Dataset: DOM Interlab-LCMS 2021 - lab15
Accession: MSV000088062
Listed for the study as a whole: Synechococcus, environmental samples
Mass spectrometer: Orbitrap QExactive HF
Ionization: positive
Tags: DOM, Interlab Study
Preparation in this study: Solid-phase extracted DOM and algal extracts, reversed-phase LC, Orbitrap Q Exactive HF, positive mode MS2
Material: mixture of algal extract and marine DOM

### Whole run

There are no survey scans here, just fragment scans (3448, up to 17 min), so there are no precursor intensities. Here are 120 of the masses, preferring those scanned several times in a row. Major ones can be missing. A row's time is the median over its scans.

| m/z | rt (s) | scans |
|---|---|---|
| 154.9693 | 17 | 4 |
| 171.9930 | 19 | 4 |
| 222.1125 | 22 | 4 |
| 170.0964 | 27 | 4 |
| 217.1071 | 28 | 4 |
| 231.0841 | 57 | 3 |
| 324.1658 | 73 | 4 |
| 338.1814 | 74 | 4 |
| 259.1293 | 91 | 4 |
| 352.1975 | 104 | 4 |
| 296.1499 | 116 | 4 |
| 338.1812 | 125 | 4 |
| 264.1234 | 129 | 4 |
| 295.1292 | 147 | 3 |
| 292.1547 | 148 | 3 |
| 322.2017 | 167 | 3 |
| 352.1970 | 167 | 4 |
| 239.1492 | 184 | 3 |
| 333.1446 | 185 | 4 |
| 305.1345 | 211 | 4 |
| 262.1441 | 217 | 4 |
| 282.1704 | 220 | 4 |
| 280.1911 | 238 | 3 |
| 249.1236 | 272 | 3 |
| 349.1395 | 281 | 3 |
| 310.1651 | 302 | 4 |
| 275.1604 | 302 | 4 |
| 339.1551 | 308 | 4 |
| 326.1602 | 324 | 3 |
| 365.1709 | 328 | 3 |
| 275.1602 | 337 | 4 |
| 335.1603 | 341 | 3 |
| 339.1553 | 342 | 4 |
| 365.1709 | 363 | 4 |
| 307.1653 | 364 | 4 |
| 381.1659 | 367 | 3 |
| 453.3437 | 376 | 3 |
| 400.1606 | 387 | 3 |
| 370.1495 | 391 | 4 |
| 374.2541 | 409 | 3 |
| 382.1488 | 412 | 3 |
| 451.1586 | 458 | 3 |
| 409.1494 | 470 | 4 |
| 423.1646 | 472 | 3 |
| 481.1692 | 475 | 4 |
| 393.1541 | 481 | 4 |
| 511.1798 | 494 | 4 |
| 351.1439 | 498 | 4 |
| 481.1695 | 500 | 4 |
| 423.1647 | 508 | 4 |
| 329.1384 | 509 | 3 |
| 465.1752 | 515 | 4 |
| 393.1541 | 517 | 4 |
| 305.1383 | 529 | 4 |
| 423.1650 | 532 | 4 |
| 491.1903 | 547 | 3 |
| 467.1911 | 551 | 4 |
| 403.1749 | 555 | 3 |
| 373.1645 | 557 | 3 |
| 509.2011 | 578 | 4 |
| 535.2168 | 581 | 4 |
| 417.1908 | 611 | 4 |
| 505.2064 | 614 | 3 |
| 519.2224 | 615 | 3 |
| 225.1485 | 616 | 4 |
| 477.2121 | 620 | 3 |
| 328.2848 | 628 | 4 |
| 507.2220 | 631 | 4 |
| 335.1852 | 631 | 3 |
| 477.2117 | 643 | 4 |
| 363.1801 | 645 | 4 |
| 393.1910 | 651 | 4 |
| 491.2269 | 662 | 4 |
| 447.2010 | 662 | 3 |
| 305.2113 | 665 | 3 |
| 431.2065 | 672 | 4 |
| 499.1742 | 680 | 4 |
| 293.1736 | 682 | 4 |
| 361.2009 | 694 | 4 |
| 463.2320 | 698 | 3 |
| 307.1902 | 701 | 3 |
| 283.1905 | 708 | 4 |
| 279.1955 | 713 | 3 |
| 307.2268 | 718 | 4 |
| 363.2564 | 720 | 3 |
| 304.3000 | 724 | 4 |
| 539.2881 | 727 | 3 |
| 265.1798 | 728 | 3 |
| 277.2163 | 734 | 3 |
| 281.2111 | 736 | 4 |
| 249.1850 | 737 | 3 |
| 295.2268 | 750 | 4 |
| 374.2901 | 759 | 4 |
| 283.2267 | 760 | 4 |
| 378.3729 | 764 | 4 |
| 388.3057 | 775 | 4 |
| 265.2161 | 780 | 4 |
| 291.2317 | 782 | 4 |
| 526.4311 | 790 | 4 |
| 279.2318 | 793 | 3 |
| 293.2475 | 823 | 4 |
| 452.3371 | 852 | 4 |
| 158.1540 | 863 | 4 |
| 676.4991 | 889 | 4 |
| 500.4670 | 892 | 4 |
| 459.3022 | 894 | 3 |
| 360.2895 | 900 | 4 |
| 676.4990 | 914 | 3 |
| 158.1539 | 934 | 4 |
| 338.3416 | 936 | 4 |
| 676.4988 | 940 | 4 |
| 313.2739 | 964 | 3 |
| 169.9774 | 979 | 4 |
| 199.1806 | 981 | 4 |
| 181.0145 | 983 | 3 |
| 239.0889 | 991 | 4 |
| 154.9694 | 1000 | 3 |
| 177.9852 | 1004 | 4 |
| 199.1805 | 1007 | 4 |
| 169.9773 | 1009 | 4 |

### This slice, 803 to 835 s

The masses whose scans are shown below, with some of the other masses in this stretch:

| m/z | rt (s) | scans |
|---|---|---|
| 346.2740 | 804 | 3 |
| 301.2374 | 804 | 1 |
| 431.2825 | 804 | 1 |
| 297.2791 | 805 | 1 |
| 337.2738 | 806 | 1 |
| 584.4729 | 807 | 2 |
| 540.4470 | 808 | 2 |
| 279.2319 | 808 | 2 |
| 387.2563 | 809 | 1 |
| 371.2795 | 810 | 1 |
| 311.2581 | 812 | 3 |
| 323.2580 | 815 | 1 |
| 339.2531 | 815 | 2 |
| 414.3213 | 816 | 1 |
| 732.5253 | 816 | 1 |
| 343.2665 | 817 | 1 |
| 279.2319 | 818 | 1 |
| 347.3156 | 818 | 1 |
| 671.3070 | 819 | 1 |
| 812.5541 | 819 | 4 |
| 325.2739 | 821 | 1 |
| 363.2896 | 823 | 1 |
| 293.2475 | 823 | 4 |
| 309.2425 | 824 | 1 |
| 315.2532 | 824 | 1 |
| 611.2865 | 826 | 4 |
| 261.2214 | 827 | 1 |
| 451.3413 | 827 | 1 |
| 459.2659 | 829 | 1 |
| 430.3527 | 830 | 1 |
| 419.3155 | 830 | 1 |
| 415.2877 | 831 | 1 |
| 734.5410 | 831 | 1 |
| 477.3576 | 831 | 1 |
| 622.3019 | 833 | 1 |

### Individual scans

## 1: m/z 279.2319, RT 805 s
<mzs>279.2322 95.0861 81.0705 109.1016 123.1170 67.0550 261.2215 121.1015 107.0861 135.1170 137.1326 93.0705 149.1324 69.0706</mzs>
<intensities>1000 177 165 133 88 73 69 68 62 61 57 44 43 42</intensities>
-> Level 3: C18H30O2 | [M+H]+ | FA 18:3 or isomer. The chain is known only by its carbons and double bonds.
Annotated peaks:
- 67.0550: C5H7+
- 69.0706: C5H9+
- 81.0705: C6H9+
- 93.0705: C7H9+
- 95.0861: C7H11+
- 107.0861: C8H11+
- 109.1016: C8H13+
- 121.1015: C9H13+
- 123.1170: C9H15+
- 135.1170: C10H15+
- 137.1326: C10H17+
- 149.1324: C11H17+
- 261.2215: C18H29O+
- 279.2322: precursor

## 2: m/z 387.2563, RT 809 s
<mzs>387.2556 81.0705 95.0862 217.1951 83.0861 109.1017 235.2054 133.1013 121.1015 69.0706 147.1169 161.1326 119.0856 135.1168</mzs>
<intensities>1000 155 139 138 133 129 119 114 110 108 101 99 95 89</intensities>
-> Low-mass fragments fit 161.1326 C12H17+, 147.1169 C11H15+, 135.1168 C10H15+, 133.1013 C10H13+, 121.1015 C9H13+, 119.0856 C9H11+, 109.1017 C8H13+, 95.0862 C7H11+, 83.0861 C6H11+, 81.0705 C6H9+, 69.0706 C5H9+. Formula candidates: C21H39O4S+ 0.38.

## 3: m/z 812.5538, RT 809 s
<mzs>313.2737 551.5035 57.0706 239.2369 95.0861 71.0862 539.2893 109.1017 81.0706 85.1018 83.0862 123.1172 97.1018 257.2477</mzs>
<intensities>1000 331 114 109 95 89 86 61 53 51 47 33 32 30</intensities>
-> Level 3: SQDG 16:0_16:0 | C41H78O12S | [M+NH4]+.
Annotated peaks:
- 57.0706: C4H9+
- 71.0862: C5H11+
- 81.0706: C6H9+
- 83.0862: C6H11+
- 85.1018: C6H13+
- 95.0861: C7H11+
- 109.1017: C8H13+
- 239.2369: C16H31O+
- 313.2737: C19H37O3+
- 539.2893: C25H47O10S+
- 551.5035: C35H67O4+

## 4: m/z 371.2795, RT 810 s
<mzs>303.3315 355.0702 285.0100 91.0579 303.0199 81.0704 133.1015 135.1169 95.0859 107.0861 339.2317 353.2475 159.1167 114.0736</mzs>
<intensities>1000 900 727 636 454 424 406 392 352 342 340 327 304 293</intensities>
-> Best ion formula, uncertain: C21H39O5+.
Annotated peaks:
- 81.0704: C6H9+
- 95.0859: C7H11+
- 107.0861: C8H11+
- 133.1015: C10H13+
- 135.1169: C10H15+
- 159.1167: C12H15+

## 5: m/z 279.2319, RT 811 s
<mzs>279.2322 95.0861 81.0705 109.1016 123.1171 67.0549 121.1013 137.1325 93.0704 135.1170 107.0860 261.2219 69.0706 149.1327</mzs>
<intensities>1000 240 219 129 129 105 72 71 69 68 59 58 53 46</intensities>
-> Composition C18H31O2+; not identified further.
Annotated peaks:
- 67.0549: C5H7+
- 69.0706: C5H9+
- 81.0705: C6H9+
- 93.0704: C7H9+
- 95.0861: C7H11+
- 107.0860: C8H11+
- 109.1016: C8H13+
- 121.1013: C9H13+
- 123.1171: C9H15+
- 135.1170: C10H15+
- 137.1325: C10H17+
- 149.1327: C11H17+
- 261.2219: C18H29O+
- 279.2322: precursor

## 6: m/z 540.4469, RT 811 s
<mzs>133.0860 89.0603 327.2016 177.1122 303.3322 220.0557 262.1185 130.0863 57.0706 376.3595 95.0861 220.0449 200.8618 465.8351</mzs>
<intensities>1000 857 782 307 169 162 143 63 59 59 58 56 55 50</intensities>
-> Tentatively CCCCCCCCCCCCCCOCCOCCOCCOCCOCCOCCOCCO or a related isomer (C28H58O8, [M+NH4]+). Likely class: Organooxygen compounds.
Annotated peaks:
- 57.0706: C4H9+
- 95.0861: C7H11+
- 327.2016: C14H31O8+
- 376.3595: C25H46NO+

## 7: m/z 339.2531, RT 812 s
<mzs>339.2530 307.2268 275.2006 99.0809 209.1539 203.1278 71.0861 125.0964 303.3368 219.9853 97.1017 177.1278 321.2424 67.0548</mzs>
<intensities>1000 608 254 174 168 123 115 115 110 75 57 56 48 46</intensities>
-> Composition C20H35O4+; not identified further.
Annotated peaks:
- 67.0548: C5H7+
- 71.0861: C5H11+
- 97.1017: C7H13+
- 99.0809: C6H11O+
- 125.0964: C8H13O+
- 177.1278: C12H17O+
- 203.1278: C10H19O4+
- 209.1539: C13H21O2+
- 275.2006: C18H27O2+
- 307.2268: C19H31O3+
- 321.2424: C20H33O3+
- 339.2530: precursor

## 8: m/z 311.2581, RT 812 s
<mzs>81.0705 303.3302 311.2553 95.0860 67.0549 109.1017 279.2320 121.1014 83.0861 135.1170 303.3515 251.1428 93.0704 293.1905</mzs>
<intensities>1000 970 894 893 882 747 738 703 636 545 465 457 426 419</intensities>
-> Composition C19H35O3+; not identified further.
Ranked candidates for C19H34O3 [M+H]+:
- S-Methoprene, COC(C)(C)CCCC(C)CC=CC(C)=CC(=O)OC(C)C (12%)
- other (88%)
Annotated peaks:
- 67.0549: C5H7+
- 81.0705: C6H9+
- 83.0861: C6H11+
- 93.0704: C7H9+
- 95.0860: C7H11+
- 109.1017: C8H13+
- 121.1014: C9H13+
- 135.1170: C10H15+
- 279.2320: C18H31O2+
- 311.2553: precursor

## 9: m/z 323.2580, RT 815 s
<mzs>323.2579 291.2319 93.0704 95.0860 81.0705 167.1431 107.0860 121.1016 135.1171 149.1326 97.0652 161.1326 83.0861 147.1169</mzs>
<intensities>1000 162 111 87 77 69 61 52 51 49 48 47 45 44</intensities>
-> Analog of FA 18:4 ethyl ester; mass difference +18.0106, +H2O. That gives C20H35O3+. Treat the relationship as a lead only.
Annotated peaks:
- 81.0705: C6H9+
- 83.0861: C6H11+
- 93.0704: C7H9+
- 95.0860: C7H11+
- 97.0652: C6H9O+
- 107.0860: C8H11+
- 121.1016: C9H13+
- 135.1171: C10H15+
- 147.1169: C11H15+
- 149.1326: C11H17+
- 161.1326: C12H17+
- 167.1431: C11H19O+
- 323.2579: precursor

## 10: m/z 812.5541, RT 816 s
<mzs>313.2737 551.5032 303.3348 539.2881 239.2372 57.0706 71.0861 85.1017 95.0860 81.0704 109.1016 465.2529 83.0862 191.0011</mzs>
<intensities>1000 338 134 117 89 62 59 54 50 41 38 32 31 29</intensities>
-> sulfoquinovosyldiacylglycerol; SQDG 16:0_16:0; C41H78O12S; [M+NH4]+.
Annotated peaks:
- 57.0706: C4H9+
- 71.0861: C5H11+
- 81.0704: C6H9+
- 85.1017: C6H13+
- 95.0860: C7H11+
- 239.2372: C16H31O+
- 313.2737: C19H37O3+
- 539.2881: C25H47O10S+
- 551.5032: C35H67O4+

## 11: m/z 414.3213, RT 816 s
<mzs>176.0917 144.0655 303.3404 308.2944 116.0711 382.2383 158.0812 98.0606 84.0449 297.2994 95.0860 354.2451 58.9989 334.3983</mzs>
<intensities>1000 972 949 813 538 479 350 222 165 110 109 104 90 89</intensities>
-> Low-mass fragments fit 158.0812 C7H12NO3+, 144.0655 C6H10NO3+, 116.0711 C5H10NO2+, 98.0606 C5H8NO+, 95.0860 C7H11+, 84.0449 C4H6NO+. Possible markers: 84.0449 (glutamate or glutamine fragment).

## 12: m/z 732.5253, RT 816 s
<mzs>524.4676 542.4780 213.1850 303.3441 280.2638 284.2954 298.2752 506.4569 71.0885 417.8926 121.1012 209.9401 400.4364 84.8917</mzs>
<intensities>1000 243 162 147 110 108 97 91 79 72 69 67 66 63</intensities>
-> Formula candidates: C39H74NO11+ 0.51. If C39H74NO11+: peaks explained: 542.4780 C32H64NO5+, 524.4676 C32H62NO4+, 506.4569 C32H60NO3+, 298.2752 C18H36NO2+, 284.2954 C18H38NO+, 280.2638 C18H34NO+, 213.1850 C13H25O2+, 121.1012 C9H13+.

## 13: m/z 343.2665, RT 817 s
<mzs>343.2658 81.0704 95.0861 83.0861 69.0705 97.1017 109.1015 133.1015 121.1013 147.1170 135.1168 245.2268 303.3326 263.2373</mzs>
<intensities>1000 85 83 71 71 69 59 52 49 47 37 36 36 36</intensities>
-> Best ion formula, uncertain: C20H39O2S+.
Annotated peaks:
- 69.0705: C5H9+
- 81.0704: C6H9+
- 83.0861: C6H11+
- 95.0861: C7H11+
- 97.1017: C7H13+
- 109.1015: C8H13+
- 121.1013: C9H13+
- 133.1015: C10H13+
- 135.1168: C10H15+
- 147.1170: C11H15+
- 245.2268: C18H29+
- 263.2373: C18H31O+
- 343.2658: precursor

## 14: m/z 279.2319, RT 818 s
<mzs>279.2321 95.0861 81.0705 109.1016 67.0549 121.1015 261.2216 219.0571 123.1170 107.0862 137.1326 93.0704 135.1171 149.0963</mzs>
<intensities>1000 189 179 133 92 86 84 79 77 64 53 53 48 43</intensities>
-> Composition C18H31O2+; not identified further. Likely class: Fatty Acyls.
Annotated peaks:
- 67.0549: C5H7+
- 81.0705: C6H9+
- 93.0704: C7H9+
- 95.0861: C7H11+
- 107.0862: C8H11+
- 109.1016: C8H13+
- 121.1015: C9H13+
- 123.1170: C9H15+
- 135.1171: C10H15+
- 137.1326: C10H17+
- 149.0963: C10H13O+
- 261.2216: C18H29O+
- 279.2321: precursor

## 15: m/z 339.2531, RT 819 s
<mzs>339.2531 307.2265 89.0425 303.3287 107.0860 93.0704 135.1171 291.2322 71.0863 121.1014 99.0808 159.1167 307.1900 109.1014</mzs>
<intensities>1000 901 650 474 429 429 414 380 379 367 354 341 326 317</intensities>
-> C20H35O4+; most likely C20H34O4 as [M+H]+. No structure assigned.
Annotated peaks:
- 71.0863: C5H11+
- 93.0704: C7H9+
- 99.0808: C6H11O+
- 107.0860: C8H11+
- 109.1014: C8H13+
- 121.1014: C9H13+
- 135.1171: C10H15+
- 159.1167: C12H15+
- 291.2322: C19H31O2+
- 307.2265: C19H31O3+
- 339.2531: precursor

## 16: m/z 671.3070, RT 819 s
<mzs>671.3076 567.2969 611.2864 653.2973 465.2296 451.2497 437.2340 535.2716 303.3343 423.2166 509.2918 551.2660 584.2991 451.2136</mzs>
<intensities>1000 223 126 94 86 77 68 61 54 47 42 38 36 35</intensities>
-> Losses from the precursor: H2O to 653.2973, C2H4O2 to 611.2864. Formula candidates: C36H47O12+ 0.74; C37H43N4O8+ 0.20. If right, neutral C36H46O12, [M+H]+. If C36H47O12+: assigned product ions: 653.2973 C36H45O11+, 611.2864 C34H43O10+, 567.2969 C33H43O8+, 551.2660 C32H39O8+, 535.2716 C32H39O7+, 509.2918 C31H41O6+, 465.2296 C28H33O6+, 451.2497 C28H35O5+, 451.2136 C27H31O6+, 437.2340 C27H33O5+, 423.2166 C26H31O5+.

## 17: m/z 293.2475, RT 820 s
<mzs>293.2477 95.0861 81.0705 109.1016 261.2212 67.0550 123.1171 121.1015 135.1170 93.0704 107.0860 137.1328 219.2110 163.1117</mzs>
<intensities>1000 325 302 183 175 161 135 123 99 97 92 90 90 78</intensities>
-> Composition C19H33O2+; not identified further. Likely class: Fatty Acyls.
Annotated peaks:
- 67.0550: C5H7+
- 81.0705: C6H9+
- 93.0704: C7H9+
- 95.0861: C7H11+
- 107.0860: C8H11+
- 109.1016: C8H13+
- 121.1015: C9H13+
- 123.1171: C9H15+
- 135.1170: C10H15+
- 137.1328: C10H17+
- 163.1117: C11H15O+
- 219.2110: C16H27+
- 261.2212: C18H29O+
- 293.2477: precursor

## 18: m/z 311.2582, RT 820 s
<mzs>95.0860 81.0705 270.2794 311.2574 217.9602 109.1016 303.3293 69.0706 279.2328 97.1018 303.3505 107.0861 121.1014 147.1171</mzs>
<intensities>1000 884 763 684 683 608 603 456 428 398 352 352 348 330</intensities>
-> Composition C19H35O3+; not identified further.
Annotated peaks:
- 69.0706: C5H9+
- 81.0705: C6H9+
- 95.0860: C7H11+
- 97.1018: C7H13+
- 107.0861: C8H11+
- 109.1016: C8H13+
- 121.1014: C9H13+
- 147.1171: C11H15+
- 279.2328: C18H31O2+
- 311.2574: precursor

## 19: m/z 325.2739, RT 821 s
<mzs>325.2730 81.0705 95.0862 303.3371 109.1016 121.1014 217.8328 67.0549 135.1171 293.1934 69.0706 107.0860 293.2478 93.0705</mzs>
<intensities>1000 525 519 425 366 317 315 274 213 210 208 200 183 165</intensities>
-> Composition C20H37O3+; not identified further.
Annotated peaks:
- 67.0549: C5H7+
- 69.0706: C5H9+
- 81.0705: C6H9+
- 93.0705: C7H9+
- 95.0862: C7H11+
- 107.0860: C8H11+
- 109.1016: C8H13+
- 121.1014: C9H13+
- 135.1171: C10H15+
- 293.2478: C19H33O2+
- 325.2730: precursor

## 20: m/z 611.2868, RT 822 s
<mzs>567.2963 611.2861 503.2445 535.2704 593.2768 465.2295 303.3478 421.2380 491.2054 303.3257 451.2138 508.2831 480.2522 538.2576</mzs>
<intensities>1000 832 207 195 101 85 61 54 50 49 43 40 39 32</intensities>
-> C35H39N4O6+; most likely C35H38N4O6 as [M+H]+. No structure assigned.
Ranked candidates for C35H38N4O6 [M+H]+:
- CCC1c2cc3[nH]c4c(c3C)C(=O)C(C(=O)O)c4c3nc(cc4[nH]c(cc(n2)C1C)c(C(C)=O)c4C)C(C)C3CCC(=O)OC (19%)
- CCC1c2cc3[nH]c4c(c3C)C(=O)C(C(=O)OC)c4c3nc(cc4[nH]c(cc(n2)C1C)c(C(C)=O)c4C)C(C)C3CCC(=O)O (4%)
- other (77%)
Annotated peaks:
- 465.2295: C29H29N4O2+
- 535.2704: C33H35N4O3+
- 567.2963: C34H39N4O4+
- 593.2768: C35H37N4O5+
- 611.2861: precursor

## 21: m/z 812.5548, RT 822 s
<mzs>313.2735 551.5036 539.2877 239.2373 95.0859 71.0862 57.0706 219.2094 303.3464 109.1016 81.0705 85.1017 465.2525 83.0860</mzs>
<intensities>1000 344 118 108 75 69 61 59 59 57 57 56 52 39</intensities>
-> Level 3: SQDG 16:0_16:0 | C41H78O12S | [M+NH4]+.
Annotated peaks:
- 57.0706: C4H9+
- 71.0862: C5H11+
- 81.0705: C6H9+
- 85.1017: C6H13+
- 95.0859: C7H11+
- 109.1016: C8H13+
- 239.2373: C16H31O+
- 313.2735: C19H37O3+
- 465.2525: C22H41O8S+
- 539.2877: C25H47O10S+
- 551.5036: C35H67O4+

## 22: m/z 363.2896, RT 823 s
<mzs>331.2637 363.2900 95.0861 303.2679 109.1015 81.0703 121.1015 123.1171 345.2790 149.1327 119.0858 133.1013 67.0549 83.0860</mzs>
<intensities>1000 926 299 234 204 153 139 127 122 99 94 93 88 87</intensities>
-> Composition C23H39O3+; not identified further.
Annotated peaks:
- 67.0549: C5H7+
- 81.0703: C6H9+
- 83.0860: C6H11+
- 95.0861: C7H11+
- 109.1015: C8H13+
- 119.0858: C9H11+
- 121.1015: C9H13+
- 123.1171: C9H15+
- 133.1013: C10H13+
- 149.1327: C11H17+
- 303.2679: C21H35O+
- 331.2637: C22H35O2+
- 345.2790: C23H37O2+
- 363.2900: precursor

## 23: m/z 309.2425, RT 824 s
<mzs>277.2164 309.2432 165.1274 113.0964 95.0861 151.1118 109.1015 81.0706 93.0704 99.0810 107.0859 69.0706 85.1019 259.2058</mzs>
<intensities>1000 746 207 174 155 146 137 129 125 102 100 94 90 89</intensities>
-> Composition C19H33O3+; not identified further.
Annotated peaks:
- 69.0706: C5H9+
- 81.0706: C6H9+
- 85.1019: C6H13+
- 93.0704: C7H9+
- 95.0861: C7H11+
- 99.0810: C6H11O+
- 107.0859: C8H11+
- 109.1015: C8H13+
- 113.0964: C7H13O+
- 151.1118: C10H15O+
- 165.1274: C11H17O+
- 259.2058: C18H27O+
- 277.2164: C18H29O2+
- 309.2432: precursor

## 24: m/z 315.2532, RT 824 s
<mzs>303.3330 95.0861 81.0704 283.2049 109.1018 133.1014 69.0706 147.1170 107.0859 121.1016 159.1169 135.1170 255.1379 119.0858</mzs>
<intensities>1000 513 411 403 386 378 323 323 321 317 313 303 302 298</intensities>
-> Best ion formula, uncertain: C18H35O4+. A better scan would help confirm this.
Annotated peaks:
- 69.0706: C5H9+
- 81.0704: C6H9+
- 95.0861: C7H11+
- 107.0859: C8H11+
- 109.1018: C8H13+
- 119.0858: C9H11+
- 121.1016: C9H13+
- 133.1014: C10H13+
- 135.1170: C10H15+
- 147.1170: C11H15+
- 159.1169: C12H15+

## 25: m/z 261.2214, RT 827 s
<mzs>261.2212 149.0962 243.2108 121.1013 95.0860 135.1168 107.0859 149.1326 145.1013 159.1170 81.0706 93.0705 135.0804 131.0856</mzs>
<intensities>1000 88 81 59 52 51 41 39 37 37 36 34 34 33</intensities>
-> Composition C18H29O+; not identified further. Likely class: Fatty Acyls.
Annotated peaks:
- 81.0706: C6H9+
- 93.0705: C7H9+
- 95.0860: C7H11+
- 107.0859: C8H11+
- 121.1013: C9H13+
- 131.0856: C10H11+
- 135.0804: C9H11O+
- 135.1168: C10H15+
- 145.1013: C11H13+
- 149.0962: C10H13O+
- 149.1326: C11H17+
- 159.1170: C12H15+
- 243.2108: C18H27+
- 261.2212: precursor

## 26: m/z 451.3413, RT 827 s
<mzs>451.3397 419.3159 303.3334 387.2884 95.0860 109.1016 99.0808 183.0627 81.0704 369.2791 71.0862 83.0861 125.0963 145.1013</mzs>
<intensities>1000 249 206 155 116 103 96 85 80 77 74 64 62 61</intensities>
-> Losses from the precursor: CH4O to 419.3159. Low-mass fragments fit 145.1013 C11H13+, 125.0963 C8H13O+, 109.1016 C8H13+, 99.0808 C6H11O+, 95.0860 C7H11+, 83.0861 C6H11+, 81.0704 C6H9+, 71.0862 C5H11+.

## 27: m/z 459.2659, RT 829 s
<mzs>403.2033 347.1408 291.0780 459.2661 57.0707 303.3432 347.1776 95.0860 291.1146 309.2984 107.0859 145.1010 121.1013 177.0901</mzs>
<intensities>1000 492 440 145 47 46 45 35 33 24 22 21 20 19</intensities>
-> Best ion formula, uncertain: C27H40O4P+.
Annotated peaks:
- 57.0707: C4H9+
- 291.0780: C15H16O4P+
- 347.1408: C19H24O4P+
- 347.1776: C20H28O3P+
- 403.2033: C23H32O4P+
- 459.2661: precursor

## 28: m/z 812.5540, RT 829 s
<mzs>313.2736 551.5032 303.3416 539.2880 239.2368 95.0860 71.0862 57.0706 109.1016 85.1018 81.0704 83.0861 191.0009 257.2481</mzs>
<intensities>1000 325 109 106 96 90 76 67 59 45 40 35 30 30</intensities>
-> Lipid: SQDG 16:0_16:0 (C41H78O12S, [M+NH4]+).
Annotated peaks:
- 57.0706: C4H9+
- 71.0862: C5H11+
- 81.0704: C6H9+
- 85.1018: C6H13+
- 95.0860: C7H11+
- 109.1016: C8H13+
- 239.2368: C16H31O+
- 313.2736: C19H37O3+
- 539.2880: C25H47O10S+
- 551.5032: C35H67O4+

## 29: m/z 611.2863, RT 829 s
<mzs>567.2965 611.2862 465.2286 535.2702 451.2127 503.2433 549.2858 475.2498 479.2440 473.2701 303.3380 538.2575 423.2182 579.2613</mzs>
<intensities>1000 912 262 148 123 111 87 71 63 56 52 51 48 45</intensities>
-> C35H39N4O6+; most likely C35H38N4O6 as [M+H]+. No structure assigned. Likely class: Tetrapyrroles and derivatives.
Ranked candidates for C35H38N4O6 [M+H]+:
- CCC1c2cc3[nH]c4c(c3C)C(=O)C(C(=O)O)c4c3nc(cc4[nH]c(cc(n2)C1C)c(C(C)=O)c4C)C(C)C3CCC(=O)OC (19%)
- CCC1c2cc3[nH]c4c(c3C)C(=O)C(C(=O)OC)c4c3nc(cc4[nH]c(cc(n2)C1C)c(C(C)=O)c4C)C(C)C3CCC(=O)O (4%)
- other (77%)
Annotated peaks:
- 535.2702: C33H35N4O3+
- 549.2858: C34H37N4O3+
- 567.2965: C34H39N4O4+
- 579.2613: C34H35N4O5+
- 611.2862: precursor

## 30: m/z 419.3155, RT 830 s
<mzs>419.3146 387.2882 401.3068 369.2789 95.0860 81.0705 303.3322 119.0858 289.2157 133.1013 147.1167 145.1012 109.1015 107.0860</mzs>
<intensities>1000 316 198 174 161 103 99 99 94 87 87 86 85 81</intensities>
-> Composition C26H43O4+; not identified further.
Annotated peaks:
- 81.0705: C6H9+
- 95.0860: C7H11+
- 107.0860: C8H11+
- 109.1015: C8H13+
- 119.0858: C9H11+
- 133.1013: C10H13+
- 145.1012: C11H13+
- 147.1167: C11H15+
- 289.2157: C19H29O2+
- 369.2789: C25H37O2+
- 401.3068: C26H41O3+
- 419.3146: precursor

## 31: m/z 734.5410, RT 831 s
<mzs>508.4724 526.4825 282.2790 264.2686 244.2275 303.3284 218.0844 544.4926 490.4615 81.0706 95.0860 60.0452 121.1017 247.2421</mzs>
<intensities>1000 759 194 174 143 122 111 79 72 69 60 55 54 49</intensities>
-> Formula candidates: C39H76NO11+ 0.69. If C39H76NO11+: assigned product ions: 544.4926 C32H66NO5+, 526.4825 C32H64NO4+, 508.4724 C32H62NO3+, 490.4615 C32H60NO2+, 282.2790 C18H36NO+, 264.2686 C18H34N+, 247.2421 C18H31+, 244.2275 C14H30NO2+, 121.1017 C9H13+, 95.0860 C7H11+, 81.0706 C6H9+, 60.0452 C2H6NO+.

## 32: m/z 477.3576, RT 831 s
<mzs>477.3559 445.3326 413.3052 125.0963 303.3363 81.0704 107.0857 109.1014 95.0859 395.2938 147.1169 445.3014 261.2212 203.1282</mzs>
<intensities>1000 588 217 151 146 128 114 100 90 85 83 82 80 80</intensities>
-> Losses from the precursor: CH4O to 445.3326. Formula candidates: C29H49O5+ 0.86. If C29H49O5+: assigned product ions: 445.3326 C28H45O4+, 413.3052 C27H41O3+, 395.2938 C27H39O2+, 261.2212 C18H29O+, 203.1282 C10H19O4+, 147.1169 C11H15+, 125.0963 C8H13O+, 109.1014 C8H13+, 107.0857 C8H11+, 95.0859 C7H11+, 81.0704 C6H9+.

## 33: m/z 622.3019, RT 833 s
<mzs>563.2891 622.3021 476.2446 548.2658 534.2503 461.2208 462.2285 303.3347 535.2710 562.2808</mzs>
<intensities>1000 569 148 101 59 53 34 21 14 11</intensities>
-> Losses from the precursor: C6H10O4 to 476.2446. Formula candidates: C35H44NO9+ 0.37.

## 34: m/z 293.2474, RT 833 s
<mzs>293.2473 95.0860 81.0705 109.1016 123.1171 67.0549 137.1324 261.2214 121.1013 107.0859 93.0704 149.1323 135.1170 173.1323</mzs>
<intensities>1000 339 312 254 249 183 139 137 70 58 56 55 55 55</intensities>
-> Tentatively the lipid FA 18:3 methyl ester (C19H32O2, [M+H]+).
Annotated peaks:
- 67.0549: C5H7+
- 81.0705: C6H9+
- 93.0704: C7H9+
- 95.0860: C7H11+
- 107.0859: C8H11+
- 109.1016: C8H13+
- 121.1013: C9H13+
- 123.1171: C9H15+
- 135.1170: C10H15+
- 137.1324: C10H17+
- 149.1323: C11H17+
- 261.2214: C18H29O+
- 293.2473: precursor

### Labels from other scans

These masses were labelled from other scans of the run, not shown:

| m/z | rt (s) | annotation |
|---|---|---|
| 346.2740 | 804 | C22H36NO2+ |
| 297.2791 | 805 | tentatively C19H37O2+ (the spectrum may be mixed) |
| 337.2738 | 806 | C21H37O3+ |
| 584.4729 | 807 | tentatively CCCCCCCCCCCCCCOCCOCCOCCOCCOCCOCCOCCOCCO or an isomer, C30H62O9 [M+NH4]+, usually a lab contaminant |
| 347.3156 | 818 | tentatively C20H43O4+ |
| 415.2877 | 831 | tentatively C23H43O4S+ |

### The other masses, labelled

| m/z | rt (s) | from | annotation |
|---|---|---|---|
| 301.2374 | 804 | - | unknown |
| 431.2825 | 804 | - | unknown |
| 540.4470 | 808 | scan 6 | tentatively CCCCCCCCCCCCCCOCCOCCOCCOCCOCCOCCOCCO or an isomer, C28H58O8 [M+NH4]+, usually a lab contaminant |
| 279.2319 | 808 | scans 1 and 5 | tentatively FA 18:3 or an isomer, C18H30O2 [M+H]+ |
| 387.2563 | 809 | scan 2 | unknown |
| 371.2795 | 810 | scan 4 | tentatively C21H39O5+ |
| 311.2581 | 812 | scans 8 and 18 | C19H35O3+ |
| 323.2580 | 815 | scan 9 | C20H35O3+ |
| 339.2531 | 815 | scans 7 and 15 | probably C20H34O4 [M+H]+ |
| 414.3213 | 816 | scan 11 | unknown |
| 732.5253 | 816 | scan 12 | unknown |
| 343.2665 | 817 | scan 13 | tentatively C20H39O2S+ |
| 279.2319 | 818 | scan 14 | C18H31O2+ |
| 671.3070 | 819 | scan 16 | unknown |
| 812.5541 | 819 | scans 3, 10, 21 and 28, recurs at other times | SQDG 16:0_16:0, C41H78O12S [M+NH4]+ (perhaps background, or a peak's tail) |
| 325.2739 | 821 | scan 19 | C20H37O3+ |
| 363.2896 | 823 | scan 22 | C23H39O3+ |
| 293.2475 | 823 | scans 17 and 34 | tentatively FA 18:3 methyl ester, C19H32O2 [M+H]+ |
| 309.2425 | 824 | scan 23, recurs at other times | C19H33O3+ (perhaps background, or a peak's tail) |
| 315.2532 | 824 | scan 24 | tentatively C18H35O4+ |
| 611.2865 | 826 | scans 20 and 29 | probably C35H38N4O6 [M+H]+ |
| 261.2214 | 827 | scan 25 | C18H29O+ |
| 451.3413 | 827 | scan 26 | unknown |
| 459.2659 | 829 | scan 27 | tentatively C27H40O4P+ |
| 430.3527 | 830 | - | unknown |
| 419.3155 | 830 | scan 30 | C26H43O4+ |
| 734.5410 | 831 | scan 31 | unknown |
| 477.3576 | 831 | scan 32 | unknown |
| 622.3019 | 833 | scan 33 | unknown |